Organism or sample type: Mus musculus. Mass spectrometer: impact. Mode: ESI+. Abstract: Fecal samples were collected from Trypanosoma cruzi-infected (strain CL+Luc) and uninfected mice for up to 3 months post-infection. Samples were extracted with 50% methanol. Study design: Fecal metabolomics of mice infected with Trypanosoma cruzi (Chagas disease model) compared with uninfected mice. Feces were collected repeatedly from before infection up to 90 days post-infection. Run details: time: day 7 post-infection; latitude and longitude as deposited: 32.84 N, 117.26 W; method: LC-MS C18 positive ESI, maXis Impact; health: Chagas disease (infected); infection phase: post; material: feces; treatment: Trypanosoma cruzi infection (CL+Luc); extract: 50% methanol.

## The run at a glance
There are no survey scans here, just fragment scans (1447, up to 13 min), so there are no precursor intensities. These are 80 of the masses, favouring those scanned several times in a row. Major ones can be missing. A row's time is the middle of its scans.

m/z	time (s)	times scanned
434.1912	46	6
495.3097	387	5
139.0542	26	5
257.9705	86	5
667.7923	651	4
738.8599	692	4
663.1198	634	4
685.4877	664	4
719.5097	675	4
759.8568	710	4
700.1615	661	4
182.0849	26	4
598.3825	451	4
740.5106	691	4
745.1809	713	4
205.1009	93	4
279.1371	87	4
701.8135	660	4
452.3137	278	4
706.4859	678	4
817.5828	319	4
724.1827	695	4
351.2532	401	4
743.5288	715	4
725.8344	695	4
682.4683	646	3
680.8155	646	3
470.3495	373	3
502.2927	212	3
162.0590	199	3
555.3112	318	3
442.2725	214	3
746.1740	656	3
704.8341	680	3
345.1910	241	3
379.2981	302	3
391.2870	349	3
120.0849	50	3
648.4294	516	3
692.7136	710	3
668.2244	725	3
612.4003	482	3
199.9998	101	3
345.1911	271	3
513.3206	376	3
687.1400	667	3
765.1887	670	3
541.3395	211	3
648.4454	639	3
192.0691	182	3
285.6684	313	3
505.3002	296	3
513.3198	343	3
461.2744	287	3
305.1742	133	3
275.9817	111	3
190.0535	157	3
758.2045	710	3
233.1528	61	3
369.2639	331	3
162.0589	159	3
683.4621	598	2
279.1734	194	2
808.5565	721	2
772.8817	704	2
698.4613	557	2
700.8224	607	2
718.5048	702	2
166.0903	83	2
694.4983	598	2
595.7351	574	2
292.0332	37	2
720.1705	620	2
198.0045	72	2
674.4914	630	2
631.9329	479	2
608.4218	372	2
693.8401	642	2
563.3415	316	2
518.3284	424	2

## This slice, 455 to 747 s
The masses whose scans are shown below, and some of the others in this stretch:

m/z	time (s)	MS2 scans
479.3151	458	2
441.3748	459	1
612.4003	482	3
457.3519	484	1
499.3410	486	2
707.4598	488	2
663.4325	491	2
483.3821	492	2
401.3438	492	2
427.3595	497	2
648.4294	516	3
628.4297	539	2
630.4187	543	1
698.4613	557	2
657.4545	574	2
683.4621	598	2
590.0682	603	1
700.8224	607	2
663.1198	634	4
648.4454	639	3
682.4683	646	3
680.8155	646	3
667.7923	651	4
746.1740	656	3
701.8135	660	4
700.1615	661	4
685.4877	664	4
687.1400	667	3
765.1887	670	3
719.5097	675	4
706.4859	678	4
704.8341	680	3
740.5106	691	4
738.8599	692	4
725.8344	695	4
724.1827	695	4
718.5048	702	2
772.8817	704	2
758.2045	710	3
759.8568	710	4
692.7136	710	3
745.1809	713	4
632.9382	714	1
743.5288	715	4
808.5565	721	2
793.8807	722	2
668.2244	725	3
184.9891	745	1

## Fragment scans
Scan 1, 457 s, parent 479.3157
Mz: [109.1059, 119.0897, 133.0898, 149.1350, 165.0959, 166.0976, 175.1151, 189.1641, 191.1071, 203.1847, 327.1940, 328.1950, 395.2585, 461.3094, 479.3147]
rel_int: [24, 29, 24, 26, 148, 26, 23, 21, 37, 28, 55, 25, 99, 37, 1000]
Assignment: Likely formula C29H44O4 ([M+Na]+, ion C29H44NaO4+).

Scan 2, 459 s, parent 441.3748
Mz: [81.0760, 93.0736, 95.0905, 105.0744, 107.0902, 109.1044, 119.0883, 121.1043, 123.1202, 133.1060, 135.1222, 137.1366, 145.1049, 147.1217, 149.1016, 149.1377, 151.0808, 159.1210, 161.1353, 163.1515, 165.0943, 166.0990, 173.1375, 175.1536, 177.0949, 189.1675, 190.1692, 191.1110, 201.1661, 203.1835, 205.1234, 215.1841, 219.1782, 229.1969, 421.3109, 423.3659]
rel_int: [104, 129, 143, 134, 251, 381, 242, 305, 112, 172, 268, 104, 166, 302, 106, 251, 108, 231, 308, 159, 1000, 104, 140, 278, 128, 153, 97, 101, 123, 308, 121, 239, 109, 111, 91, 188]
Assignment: The ion is C30H49O2+. A better scan would help confirm this. Some main peaks are unassigned, so the spectrum may be mixed.

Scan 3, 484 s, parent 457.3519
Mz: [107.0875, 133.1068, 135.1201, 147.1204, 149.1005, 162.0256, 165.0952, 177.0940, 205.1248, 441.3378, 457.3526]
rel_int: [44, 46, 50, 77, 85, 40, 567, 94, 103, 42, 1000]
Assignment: Best ion formula, uncertain: C26H49O6+. A better scan would help confirm this.

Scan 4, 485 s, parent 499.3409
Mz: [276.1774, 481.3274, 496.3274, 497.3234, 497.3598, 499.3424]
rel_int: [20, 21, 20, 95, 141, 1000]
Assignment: Best ion formula, uncertain: C29H48NaO5+. A better scan would help confirm this.

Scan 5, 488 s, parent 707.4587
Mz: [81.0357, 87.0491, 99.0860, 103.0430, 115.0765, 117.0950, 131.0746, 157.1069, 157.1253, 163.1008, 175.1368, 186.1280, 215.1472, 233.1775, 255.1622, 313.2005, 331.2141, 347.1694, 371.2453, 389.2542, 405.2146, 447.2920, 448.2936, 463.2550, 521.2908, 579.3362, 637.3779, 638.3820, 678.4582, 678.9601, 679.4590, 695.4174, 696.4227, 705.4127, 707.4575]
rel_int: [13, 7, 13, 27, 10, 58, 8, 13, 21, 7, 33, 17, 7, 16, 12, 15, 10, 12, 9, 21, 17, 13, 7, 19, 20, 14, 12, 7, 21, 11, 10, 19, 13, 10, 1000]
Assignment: Best ion formula, uncertain: C34H68NaO13+. A better scan would help confirm this.

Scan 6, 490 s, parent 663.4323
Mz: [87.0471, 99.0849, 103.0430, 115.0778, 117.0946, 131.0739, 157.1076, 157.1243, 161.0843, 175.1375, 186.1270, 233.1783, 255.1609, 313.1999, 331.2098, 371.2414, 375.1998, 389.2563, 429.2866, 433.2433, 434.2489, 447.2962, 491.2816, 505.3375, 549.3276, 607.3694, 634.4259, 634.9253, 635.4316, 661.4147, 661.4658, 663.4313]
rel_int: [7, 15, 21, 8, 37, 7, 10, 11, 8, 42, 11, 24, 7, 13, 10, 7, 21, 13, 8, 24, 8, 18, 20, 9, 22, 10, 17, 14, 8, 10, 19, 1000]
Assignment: Mass differences fit C4H8 to 607.3694. No confident formula. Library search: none.

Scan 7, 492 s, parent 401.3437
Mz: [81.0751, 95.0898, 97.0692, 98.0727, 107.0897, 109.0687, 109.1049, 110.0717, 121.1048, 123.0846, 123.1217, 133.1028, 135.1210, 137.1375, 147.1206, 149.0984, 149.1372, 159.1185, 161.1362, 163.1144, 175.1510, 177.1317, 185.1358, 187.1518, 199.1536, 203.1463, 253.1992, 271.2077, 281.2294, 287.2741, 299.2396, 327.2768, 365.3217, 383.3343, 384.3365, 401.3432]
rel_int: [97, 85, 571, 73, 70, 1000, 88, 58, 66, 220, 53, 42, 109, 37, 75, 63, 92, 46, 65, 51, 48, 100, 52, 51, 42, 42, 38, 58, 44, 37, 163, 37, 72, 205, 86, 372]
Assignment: Likely formula C27H44O2 ([M+H]+, ion C27H45O2+). Some main peaks are unassigned, so the spectrum may be mixed.

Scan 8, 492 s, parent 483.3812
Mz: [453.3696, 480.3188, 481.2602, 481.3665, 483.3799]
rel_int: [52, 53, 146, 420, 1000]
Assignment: Best ion formula, uncertain: C30H52NaO3+. A better scan would help confirm this.

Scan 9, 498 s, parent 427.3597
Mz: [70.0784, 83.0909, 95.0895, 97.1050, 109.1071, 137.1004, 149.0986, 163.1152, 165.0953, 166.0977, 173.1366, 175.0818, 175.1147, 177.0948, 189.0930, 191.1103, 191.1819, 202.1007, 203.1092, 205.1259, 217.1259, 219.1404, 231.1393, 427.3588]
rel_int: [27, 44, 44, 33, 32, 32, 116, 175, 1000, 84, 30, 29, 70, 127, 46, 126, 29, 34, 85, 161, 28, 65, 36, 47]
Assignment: The ion is C29H47O2+. A better scan would help confirm this. Some main peaks are unassigned, so the spectrum may be mixed.

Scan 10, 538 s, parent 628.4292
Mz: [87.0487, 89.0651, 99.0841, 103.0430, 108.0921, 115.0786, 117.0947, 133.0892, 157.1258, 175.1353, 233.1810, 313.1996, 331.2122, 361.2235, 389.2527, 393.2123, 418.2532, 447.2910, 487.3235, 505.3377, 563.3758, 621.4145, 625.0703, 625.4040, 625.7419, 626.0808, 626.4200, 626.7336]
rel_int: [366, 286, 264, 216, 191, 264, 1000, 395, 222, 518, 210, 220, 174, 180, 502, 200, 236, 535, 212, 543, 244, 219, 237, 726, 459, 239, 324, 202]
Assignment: Reads as siloxane background ion. A better scan would help confirm this.

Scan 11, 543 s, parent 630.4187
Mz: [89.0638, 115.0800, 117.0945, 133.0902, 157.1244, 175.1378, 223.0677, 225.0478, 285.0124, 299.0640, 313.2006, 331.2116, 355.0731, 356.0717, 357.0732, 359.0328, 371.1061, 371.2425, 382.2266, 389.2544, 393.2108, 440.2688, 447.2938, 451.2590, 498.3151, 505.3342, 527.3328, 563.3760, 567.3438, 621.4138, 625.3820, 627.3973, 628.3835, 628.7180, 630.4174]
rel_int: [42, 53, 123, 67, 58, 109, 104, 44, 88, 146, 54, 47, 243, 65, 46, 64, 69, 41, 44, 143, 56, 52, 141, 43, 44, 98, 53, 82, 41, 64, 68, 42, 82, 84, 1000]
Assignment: Reads as siloxane background ion. A better scan would help confirm this.

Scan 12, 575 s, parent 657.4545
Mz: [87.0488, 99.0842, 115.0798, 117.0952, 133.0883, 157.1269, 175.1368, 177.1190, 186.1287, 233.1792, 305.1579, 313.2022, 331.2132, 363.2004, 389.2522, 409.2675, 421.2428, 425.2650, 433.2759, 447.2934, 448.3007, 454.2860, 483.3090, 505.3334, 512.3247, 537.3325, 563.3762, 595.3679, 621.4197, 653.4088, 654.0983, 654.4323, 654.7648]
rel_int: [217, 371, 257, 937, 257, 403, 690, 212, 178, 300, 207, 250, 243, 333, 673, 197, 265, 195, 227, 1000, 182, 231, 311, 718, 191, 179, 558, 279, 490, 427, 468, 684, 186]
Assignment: Best ion formula, uncertain: C34H66NaO10+. The call may need more than this one scan. Some main peaks are unassigned, so the spectrum may be mixed.

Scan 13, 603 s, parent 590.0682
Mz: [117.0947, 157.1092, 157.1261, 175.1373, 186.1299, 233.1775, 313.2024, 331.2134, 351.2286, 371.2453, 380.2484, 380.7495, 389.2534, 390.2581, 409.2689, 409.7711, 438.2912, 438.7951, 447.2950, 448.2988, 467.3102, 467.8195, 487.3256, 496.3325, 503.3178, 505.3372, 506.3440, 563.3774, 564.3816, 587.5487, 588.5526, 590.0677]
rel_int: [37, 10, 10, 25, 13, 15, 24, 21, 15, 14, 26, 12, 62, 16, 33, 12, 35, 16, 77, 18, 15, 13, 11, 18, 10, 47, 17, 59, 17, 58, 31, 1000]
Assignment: Reads as inorganic or metal-containing ion. A better scan would help confirm this.

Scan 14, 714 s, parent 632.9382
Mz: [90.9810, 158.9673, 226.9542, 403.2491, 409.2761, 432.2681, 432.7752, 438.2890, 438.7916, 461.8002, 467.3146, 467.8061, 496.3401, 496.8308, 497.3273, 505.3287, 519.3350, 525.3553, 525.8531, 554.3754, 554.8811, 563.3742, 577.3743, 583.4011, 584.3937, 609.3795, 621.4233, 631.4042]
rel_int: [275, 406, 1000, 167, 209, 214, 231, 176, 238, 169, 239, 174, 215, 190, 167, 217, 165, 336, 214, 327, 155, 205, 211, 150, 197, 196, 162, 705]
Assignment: Reads as inorganic or metal-containing ion. A better scan would help confirm this.

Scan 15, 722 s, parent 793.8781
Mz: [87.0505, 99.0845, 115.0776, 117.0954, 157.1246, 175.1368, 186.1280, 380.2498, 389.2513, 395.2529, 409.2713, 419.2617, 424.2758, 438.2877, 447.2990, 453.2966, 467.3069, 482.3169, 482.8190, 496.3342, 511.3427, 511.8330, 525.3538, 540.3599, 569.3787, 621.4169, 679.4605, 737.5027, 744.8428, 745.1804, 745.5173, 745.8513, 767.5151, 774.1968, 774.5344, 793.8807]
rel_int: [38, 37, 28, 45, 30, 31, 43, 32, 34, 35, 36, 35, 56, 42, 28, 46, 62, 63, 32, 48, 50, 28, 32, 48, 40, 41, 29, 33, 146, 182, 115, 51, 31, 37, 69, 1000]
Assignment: No confident formula. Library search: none.

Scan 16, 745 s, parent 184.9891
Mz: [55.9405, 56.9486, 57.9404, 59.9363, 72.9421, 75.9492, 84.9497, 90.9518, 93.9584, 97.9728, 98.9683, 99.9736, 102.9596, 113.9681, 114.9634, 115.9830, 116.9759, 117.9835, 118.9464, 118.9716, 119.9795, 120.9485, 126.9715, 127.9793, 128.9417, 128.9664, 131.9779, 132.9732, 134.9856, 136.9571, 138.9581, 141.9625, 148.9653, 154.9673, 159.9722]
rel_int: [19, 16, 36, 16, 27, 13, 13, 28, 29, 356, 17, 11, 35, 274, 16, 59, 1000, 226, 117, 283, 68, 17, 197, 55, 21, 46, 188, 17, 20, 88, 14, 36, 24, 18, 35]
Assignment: Reads as inorganic or metal-containing ion.

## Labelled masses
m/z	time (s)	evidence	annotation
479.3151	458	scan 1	probably C29H44O4 [M+Na]+
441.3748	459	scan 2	probably C30H49O2+ (the spectrum may be mixed)
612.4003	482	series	likely a PEG-type polymer or detergent, one of a series with steps of C2H4O
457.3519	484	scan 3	tentatively C26H49O6+
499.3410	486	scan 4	tentatively C29H48NaO5+
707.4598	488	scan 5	tentatively C34H68NaO13+, in a PEG-type series, so probably a contaminant
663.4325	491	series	likely a PEG-type polymer or detergent, one of a series with steps of C2H4O
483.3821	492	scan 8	tentatively C30H52NaO3+
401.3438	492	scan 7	probably C27H44O2 [M+H]+ (the spectrum may be mixed)
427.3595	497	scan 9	probably C29H47O2+ (the spectrum may be mixed)
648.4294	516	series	likely a PEG-type polymer or detergent, one of a series with steps of C2H4O
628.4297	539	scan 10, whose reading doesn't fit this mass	unknown
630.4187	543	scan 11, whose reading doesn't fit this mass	unknown
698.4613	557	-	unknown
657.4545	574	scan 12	tentatively C34H66NaO10+ (the spectrum may be mixed), in a PEG-type series, so probably a contaminant
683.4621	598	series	likely a PEG-type polymer or detergent, one of a series with steps of C2H4O
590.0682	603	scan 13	probably an inorganic or metal-containing ion
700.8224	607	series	likely a PEG-type polymer or detergent, one of a series with steps of C2H4O
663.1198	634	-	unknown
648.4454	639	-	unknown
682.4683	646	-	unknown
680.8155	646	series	likely a PEG-type polymer or detergent, one of a series with steps of C2H4O
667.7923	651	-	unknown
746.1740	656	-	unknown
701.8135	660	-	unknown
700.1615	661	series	likely a PEG-type polymer or detergent, one of a series with steps of C2H4O
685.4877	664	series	likely a PEG-type polymer or detergent, one of a series with steps of C2H4O
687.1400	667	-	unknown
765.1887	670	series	likely a PEG-type polymer or detergent, one of a series with steps of C2H4O
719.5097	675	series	likely a PEG-type polymer or detergent, one of a series with steps of C2H4O
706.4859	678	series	likely a PEG-type polymer or detergent, one of a series with steps of C2H4O
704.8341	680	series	likely a PEG-type polymer or detergent, one of a series with steps of C2H4O
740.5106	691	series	likely a PEG-type polymer or detergent, one of a series with steps of C2H4O
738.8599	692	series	likely a PEG-type polymer or detergent, one of a series with steps of C2H4O
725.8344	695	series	likely a PEG-type polymer or detergent, one of a series with steps of C2H4O
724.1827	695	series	likely a PEG-type polymer or detergent, one of a series with steps of C2H4O
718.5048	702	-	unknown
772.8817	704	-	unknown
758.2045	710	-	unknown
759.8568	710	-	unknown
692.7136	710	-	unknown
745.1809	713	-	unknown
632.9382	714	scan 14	probably an inorganic or metal-containing ion
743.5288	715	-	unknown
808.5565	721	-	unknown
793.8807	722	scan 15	unknown
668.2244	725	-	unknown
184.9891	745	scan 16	probably an inorganic or metal-containing ion